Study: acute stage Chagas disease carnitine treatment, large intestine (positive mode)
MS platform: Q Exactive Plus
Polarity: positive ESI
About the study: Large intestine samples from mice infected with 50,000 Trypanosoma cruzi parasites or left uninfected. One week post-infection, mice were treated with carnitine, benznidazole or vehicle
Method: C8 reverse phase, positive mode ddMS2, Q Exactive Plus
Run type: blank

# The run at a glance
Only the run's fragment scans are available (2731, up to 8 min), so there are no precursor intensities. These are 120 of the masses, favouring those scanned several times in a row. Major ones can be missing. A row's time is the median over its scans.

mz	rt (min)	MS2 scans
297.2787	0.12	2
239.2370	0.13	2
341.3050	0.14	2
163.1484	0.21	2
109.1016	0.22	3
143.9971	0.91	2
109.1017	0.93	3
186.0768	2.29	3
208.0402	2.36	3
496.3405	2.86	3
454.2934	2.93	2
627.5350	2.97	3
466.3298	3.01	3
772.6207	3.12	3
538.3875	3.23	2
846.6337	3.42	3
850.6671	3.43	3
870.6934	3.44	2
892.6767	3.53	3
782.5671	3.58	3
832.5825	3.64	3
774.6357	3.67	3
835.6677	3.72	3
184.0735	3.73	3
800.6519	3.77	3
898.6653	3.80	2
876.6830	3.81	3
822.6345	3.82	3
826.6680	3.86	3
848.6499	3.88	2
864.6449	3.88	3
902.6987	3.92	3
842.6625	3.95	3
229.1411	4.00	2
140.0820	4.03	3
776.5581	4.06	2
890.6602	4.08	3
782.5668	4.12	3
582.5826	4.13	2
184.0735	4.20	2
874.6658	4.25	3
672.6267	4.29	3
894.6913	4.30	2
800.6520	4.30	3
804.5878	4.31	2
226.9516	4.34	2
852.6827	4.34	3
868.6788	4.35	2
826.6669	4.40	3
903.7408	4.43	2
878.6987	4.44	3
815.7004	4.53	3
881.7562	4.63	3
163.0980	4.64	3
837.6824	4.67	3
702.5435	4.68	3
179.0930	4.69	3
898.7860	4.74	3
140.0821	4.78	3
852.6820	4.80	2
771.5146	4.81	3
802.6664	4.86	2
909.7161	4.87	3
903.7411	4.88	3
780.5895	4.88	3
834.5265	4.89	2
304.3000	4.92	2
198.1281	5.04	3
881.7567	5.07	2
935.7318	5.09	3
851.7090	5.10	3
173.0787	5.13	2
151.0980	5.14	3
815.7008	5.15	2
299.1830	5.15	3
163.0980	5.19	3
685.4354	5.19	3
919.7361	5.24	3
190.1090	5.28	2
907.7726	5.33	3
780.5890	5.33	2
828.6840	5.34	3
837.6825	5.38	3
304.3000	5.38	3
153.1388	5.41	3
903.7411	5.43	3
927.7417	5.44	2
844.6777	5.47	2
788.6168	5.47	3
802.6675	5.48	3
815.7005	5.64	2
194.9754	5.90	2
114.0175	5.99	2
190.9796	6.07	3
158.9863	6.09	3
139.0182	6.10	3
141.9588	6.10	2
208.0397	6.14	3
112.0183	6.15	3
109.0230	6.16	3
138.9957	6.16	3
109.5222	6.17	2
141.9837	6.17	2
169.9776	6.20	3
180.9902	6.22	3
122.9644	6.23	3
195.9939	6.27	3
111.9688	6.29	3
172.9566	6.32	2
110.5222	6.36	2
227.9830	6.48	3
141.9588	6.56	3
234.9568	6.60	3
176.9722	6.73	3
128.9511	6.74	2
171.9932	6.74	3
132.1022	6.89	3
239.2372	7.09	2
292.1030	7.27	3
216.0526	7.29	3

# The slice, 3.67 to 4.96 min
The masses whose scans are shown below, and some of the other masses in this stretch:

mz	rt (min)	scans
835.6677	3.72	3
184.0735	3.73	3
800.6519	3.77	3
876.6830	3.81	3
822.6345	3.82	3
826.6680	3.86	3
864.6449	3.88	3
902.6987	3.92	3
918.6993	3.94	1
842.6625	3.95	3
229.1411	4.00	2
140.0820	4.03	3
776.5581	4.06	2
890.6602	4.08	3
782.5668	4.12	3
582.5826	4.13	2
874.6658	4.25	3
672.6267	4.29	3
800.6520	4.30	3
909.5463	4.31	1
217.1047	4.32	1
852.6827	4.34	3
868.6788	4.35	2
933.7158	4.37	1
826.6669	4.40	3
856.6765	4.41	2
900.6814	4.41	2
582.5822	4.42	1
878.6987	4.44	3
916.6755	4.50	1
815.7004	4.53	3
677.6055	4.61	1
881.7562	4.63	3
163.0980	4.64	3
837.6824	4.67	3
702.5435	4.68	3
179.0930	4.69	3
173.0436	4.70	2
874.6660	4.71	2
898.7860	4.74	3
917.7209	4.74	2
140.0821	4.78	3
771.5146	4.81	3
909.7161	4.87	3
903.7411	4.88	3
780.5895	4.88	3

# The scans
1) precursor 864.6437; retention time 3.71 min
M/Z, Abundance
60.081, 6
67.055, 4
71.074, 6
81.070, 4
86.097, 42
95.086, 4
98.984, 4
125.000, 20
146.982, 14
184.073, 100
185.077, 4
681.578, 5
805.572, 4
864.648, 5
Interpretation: Ion formula probably C48H92NNaO8P+. Another ion of the same compound would help confirm this.
Fragment ions:
60.081: C3H10N+
67.055: C5H7+
81.070: C6H9+
86.097: C5H12N+
146.982: C2H5NaO4P+
805.572: C45H83NaO8P+ loss of C3H9N
864.648: C48H92NNaO8P+ (precursor)

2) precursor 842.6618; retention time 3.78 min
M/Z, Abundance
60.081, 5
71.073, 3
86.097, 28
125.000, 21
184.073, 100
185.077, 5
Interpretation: phosphatidylcholine; PC 40:2; C48H92NO8P; [M+H]+.
Fragment ions:
60.081: C3H10N+
86.097: C5H12N+
125.000: C2H6O4P+
184.073: C5H15NO4P+

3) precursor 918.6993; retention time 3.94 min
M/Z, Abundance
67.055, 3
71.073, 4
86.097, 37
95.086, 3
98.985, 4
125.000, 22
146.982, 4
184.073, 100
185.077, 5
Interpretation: Likely formula C54H96NO8P ([M+H]+, ion C54H97NO8P+).
Fragment ions:
86.097: C5H12N+
125.000: C2H6O4P+
184.073: C5H15NO4P+

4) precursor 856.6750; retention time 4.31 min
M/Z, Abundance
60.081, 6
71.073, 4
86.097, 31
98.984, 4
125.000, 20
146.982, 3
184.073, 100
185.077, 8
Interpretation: Low-mass fragments fit 86.097 C5H12N+, 60.081 C3H10N+. No confident formula. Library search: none.

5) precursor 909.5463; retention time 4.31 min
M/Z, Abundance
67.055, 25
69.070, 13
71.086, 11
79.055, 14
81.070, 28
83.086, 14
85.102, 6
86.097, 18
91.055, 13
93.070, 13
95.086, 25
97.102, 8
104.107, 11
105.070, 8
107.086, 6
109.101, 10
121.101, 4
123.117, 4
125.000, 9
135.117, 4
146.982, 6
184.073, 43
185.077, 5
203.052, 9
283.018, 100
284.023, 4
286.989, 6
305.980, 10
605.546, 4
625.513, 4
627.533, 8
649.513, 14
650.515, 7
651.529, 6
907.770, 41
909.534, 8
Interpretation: Low-mass fragments fit 109.101 C8H13+, 107.086 C8H11+, 105.070 C8H9+, 104.107 C5H14NO+, 97.102 C7H13+, 95.086 C7H11+, 93.070 C7H9+, 91.055 C7H7+, 86.097 C5H12N+, 85.102 C6H13+, 83.086 C6H11+, 81.070 C6H9+, 79.055 C6H7+, 71.086 C5H11+, 69.070 C5H9+, 67.055 C5H7+. No confident formula. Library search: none.

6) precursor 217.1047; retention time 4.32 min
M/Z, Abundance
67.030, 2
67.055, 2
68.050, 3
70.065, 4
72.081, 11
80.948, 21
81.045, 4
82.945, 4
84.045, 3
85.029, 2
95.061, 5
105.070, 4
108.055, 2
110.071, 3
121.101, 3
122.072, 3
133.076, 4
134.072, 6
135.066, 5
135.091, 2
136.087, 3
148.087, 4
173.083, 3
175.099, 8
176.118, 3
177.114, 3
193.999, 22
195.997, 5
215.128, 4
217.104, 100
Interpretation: Low-mass fragments fit 136.087 C7H10N3+, 135.066 C6H7N4+, 134.072 C7H8N3+, 122.072 C6H8N3+, 110.071 C5H8N3+, 108.055 C5H6N3+, 105.070 C8H9+, 95.061 C5H7N2+, 84.045 C4H6NO+, 81.045 C4H5N2+, 72.081 C4H10N+, 70.065 C4H8N+, 68.050 C4H6N+. No confident formula. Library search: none.

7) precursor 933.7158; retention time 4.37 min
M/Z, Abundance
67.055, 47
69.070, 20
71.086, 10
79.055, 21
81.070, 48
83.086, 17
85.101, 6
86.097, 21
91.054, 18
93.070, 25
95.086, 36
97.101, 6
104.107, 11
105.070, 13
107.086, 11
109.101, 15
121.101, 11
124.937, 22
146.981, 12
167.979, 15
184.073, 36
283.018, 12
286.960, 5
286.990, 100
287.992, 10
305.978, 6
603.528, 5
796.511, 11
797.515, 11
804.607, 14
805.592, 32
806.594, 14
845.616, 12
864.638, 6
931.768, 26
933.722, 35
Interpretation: Low-mass fragments fit 109.101 C8H13+, 107.086 C8H11+, 105.070 C8H9+, 104.107 C5H14NO+, 97.101 C7H13+, 95.086 C7H11+, 93.070 C7H9+, 91.054 C7H7+, 86.097 C5H12N+, 85.101 C6H13+, 83.086 C6H11+, 81.070 C6H9+, 79.055 C6H7+, 71.086 C5H11+, 69.070 C5H9+, 67.055 C5H7+. No confident formula. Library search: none.

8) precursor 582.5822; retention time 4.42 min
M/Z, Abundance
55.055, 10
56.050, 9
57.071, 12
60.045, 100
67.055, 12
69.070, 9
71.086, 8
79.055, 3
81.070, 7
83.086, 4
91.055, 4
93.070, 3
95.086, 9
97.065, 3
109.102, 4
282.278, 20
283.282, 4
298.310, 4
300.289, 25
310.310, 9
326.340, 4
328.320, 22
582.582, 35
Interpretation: Likely the lipid Cer 37:0;O2 (C37H75NO3, [M+H]+).
Fragment ions:
55.055: C4H7+
56.050: C3H6N+
57.071: C4H9+
60.045: C2H6NO+
67.055: C5H7+
69.070: C5H9+
71.086: C5H11+
81.070: C6H9+
83.086: C6H11+
91.055: C7H7+
95.086: C7H11+
582.582: C37H76NO3+ (precursor)

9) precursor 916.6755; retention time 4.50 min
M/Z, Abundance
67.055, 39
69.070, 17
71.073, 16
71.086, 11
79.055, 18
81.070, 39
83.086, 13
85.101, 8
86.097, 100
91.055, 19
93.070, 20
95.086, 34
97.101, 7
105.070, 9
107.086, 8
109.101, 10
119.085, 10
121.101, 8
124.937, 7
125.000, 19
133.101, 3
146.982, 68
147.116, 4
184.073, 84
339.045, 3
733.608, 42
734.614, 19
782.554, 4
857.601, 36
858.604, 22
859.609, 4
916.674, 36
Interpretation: Low-mass fragments fit 119.085 C9H11+, 109.101 C8H13+, 107.086 C8H11+, 105.070 C8H9+, 97.101 C7H13+, 95.086 C7H11+, 93.070 C7H9+, 91.055 C7H7+, 86.097 C5H12N+, 85.101 C6H13+, 83.086 C6H11+, 81.070 C6H9+, 79.055 C6H7+, 71.086 C5H11+, 69.070 C5H9+, 67.055 C5H7+. No confident formula. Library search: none.

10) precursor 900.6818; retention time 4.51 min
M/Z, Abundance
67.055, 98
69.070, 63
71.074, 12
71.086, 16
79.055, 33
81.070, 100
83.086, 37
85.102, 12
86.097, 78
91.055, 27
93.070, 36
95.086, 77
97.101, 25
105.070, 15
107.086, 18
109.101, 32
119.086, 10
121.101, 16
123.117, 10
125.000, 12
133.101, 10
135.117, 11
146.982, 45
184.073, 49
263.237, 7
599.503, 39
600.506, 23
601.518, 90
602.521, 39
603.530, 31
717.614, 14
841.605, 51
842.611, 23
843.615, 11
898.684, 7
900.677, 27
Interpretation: Likely the lipid PC O-44:5 (C52H96NO7P, [M+Na]+). Another ion of the same compound would help confirm this.
Fragment ions:
67.055: C5H7+
69.070: C5H9+
71.086: C5H11+
79.055: C6H7+
81.070: C6H9+
83.086: C6H11+
85.102: C6H13+
86.097: C5H12N+
91.055: C7H7+
93.070: C7H9+
95.086: C7H11+
97.101: C7H13+
105.070: C8H9+
107.086: C8H11+
109.101: C8H13+
119.086: C9H11+
123.117: C9H15+
133.101: C10H13+
135.117: C10H15+
146.982: C2H5NaO4P+
263.237: C18H31O+
599.503: C37H68NaO4+
601.518: C37H70NaO4+
900.677: C52H96NNaO7P+ (precursor)

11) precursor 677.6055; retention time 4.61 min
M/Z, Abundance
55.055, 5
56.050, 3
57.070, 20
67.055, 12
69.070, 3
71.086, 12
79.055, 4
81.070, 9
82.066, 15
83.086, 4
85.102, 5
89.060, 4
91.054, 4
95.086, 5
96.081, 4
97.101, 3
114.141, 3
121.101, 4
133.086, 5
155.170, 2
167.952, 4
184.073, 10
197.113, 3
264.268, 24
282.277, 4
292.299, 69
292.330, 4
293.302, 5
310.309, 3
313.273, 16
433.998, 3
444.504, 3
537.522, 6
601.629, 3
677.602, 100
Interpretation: Low-mass fragments fit 133.086 C6H13O3+, 96.081 C6H10N+, 95.086 C7H11+, 91.054 C7H7+, 89.060 C4H9O2+, 85.102 C6H13+, 83.086 C6H11+, 82.066 C5H8N+, 81.070 C6H9+, 79.055 C6H7+, 71.086 C5H11+, 67.055 C5H7+, 57.070 C4H9+, 55.055 C4H7+. No confident formula. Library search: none.

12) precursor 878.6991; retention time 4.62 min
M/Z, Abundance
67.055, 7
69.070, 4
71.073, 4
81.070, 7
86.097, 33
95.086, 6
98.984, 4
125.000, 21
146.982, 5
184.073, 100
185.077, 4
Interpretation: Elutes with scan 10, and the two masses fit one molecule, C52H96NO7P, as [M+Na]+ there and [M+H]+ here. A weak lead: PC O-44:5, C52H96NO7P, [M+H]+.
Fragment ions:
67.055: C5H7+
69.070: C5H9+
81.070: C6H9+
86.097: C5H12N+
95.086: C7H11+
125.000: C2H6O4P+
184.073: C5H15NO4P+

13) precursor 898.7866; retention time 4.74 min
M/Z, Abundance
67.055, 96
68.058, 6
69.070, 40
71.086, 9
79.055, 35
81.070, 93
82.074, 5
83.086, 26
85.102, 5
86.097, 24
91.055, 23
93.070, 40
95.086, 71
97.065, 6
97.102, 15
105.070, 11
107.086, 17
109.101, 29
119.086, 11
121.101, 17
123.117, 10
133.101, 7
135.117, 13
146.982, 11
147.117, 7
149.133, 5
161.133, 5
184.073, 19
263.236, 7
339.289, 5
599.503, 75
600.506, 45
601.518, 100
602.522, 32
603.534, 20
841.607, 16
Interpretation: Ion formula C57H104NO6+; adduct and structure open.
Fragment ions:
67.055: C5H7+
69.070: C5H9+
71.086: C5H11+
79.055: C6H7+
81.070: C6H9+
83.086: C6H11+
85.102: C6H13+
91.055: C7H7+
93.070: C7H9+
95.086: C7H11+
97.065: C6H9O+
97.102: C7H13+
105.070: C8H9+
107.086: C8H11+
109.101: C8H13+
119.086: C9H11+
123.117: C9H15+
133.101: C10H13+
135.117: C10H15+
147.117: C11H15+
149.133: C11H17+
161.133: C12H17+
339.289: C21H39O3+

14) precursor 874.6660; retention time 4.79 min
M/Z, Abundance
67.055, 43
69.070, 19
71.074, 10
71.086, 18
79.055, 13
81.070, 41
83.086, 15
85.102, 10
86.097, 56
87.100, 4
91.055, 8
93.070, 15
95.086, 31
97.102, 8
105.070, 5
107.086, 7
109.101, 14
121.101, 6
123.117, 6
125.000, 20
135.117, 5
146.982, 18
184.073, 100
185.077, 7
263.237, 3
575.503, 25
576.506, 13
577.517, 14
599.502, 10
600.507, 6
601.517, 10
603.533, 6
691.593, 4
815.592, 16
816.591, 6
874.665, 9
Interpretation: Neutral losses: C3H9N to 815.592. Low-mass fragments fit 109.101 C8H13+, 107.086 C8H11+, 97.102 C7H13+, 95.086 C7H11+, 93.070 C7H9+, 91.055 C7H7+, 86.097 C5H12N+, 85.102 C6H13+, 83.086 C6H11+, 81.070 C6H9+, 79.055 C6H7+, 71.086 C5H11+, 69.070 C5H9+, 67.055 C5H7+. No confident formula. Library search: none.

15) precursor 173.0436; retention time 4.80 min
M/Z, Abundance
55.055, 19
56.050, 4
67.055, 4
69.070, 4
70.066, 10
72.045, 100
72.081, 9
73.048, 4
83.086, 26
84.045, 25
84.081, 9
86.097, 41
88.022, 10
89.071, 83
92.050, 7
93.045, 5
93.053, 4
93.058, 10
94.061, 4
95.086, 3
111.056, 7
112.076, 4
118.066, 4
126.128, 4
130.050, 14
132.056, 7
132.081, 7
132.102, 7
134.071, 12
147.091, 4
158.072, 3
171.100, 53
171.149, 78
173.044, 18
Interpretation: Ion formula probably C6H6N4NaO+. Another ion of the same compound would help confirm this. Some main peaks are unassigned, so the spectrum may be mixed.

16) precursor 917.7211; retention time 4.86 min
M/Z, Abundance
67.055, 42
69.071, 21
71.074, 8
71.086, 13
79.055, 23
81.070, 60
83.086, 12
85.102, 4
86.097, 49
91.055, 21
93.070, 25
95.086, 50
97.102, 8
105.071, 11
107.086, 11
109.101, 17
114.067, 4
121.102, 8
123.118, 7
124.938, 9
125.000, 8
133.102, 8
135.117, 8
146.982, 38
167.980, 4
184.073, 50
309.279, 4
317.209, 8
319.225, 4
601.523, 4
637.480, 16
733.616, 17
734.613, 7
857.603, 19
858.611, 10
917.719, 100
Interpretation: Low-mass fragments fit 135.117 C10H15+, 133.102 C10H13+, 123.118 C9H15+, 114.067 C4H8N3O+, 109.101 C8H13+, 107.086 C8H11+, 105.071 C8H9+, 97.102 C7H13+, 95.086 C7H11+, 93.070 C7H9+, 91.055 C7H7+, 86.097 C5H12N+, 85.102 C6H13+, 83.086 C6H11+, 81.070 C6H9+, 79.055 C6H7+, 71.086 C5H11+, 69.071 C5H9+, 67.055 C5H7+. No confident formula. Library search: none.

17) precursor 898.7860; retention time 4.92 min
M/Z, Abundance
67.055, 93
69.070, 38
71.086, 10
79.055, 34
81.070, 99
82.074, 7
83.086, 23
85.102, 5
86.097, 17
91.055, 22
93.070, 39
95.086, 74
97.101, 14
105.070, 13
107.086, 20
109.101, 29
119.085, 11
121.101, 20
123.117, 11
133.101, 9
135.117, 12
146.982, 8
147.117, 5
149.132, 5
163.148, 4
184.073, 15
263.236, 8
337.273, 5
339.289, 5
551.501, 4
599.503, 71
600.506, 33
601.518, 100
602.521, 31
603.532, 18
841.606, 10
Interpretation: Ion formula C57H104NO6+; adduct and structure open.
Fragment ions:
67.055: C5H7+
69.070: C5H9+
71.086: C5H11+
79.055: C6H7+
81.070: C6H9+
83.086: C6H11+
85.102: C6H13+
91.055: C7H7+
93.070: C7H9+
95.086: C7H11+
97.101: C7H13+
105.070: C8H9+
107.086: C8H11+
109.101: C8H13+
119.085: C9H11+
123.117: C9H15+
133.101: C10H13+
135.117: C10H15+
147.117: C11H15+
149.132: C11H17+
599.503: C39H67O4+

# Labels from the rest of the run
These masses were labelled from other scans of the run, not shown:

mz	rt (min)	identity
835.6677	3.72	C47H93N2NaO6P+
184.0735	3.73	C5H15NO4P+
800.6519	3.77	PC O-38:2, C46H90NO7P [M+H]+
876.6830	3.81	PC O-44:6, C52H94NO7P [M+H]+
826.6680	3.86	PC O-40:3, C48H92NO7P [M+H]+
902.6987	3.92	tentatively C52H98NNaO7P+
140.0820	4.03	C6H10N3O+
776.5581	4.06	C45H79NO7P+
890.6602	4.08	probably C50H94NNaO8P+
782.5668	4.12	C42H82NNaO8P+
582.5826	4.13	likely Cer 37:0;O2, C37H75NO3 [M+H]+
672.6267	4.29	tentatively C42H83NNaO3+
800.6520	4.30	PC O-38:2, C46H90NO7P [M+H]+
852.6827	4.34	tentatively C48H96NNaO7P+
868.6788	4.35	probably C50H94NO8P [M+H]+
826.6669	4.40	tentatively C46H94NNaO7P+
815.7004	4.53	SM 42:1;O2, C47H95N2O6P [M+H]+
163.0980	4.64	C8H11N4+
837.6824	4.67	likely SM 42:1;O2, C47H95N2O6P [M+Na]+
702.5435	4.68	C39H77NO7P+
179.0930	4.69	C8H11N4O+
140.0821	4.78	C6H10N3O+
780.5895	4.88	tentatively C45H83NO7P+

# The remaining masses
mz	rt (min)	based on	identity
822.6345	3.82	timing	probably [M+Na]+ of the molecule that gives 800.6519 (PC O-38:2)
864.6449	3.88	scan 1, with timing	probably [M+Na]+ of the molecule that gives 842.6625 (PC 40:2)
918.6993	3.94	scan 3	probably C54H96NO8P [M+H]+
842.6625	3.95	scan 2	PC 40:2, C48H92NO8P [M+H]+
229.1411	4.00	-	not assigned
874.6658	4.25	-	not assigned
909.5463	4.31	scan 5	not assigned
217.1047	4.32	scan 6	not assigned
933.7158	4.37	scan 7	not assigned
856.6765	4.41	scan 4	not assigned
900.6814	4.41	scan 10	likely PC O-44:5, C52H96NO7P [M+Na]+
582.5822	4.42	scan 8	likely Cer 37:0;O2, C37H75NO3 [M+H]+
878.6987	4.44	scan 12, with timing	probably [M+H]+ of the molecule that gives 900.6814 (likely PC O-44:5)
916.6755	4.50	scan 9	not assigned
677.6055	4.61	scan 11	not assigned
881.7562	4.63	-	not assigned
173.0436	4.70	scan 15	tentatively C6H6N4NaO+ (the spectrum may be mixed)
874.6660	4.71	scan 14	not assigned
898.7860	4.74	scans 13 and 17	C57H104NO6+
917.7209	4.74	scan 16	not assigned
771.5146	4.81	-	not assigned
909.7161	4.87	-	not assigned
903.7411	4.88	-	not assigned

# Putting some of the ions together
- At 3.77 min, 2 masses probably come from one molecule, PC O-38:2 (C46H90NO7P): 800.6519 [M+H]+ and 822.6345 [M+Na]+.
- At 3.95 min, 2 masses probably come from one molecule, PC 40:2 (C48H92NO8P): 842.6625 [M+H]+ and 864.6449 [M+Na]+.
- At 4.41 min, 2 masses probably come from one molecule, likely PC O-44:5 (C52H96NO7P): 900.6814 [M+Na]+ and 878.6987 [M+H]+.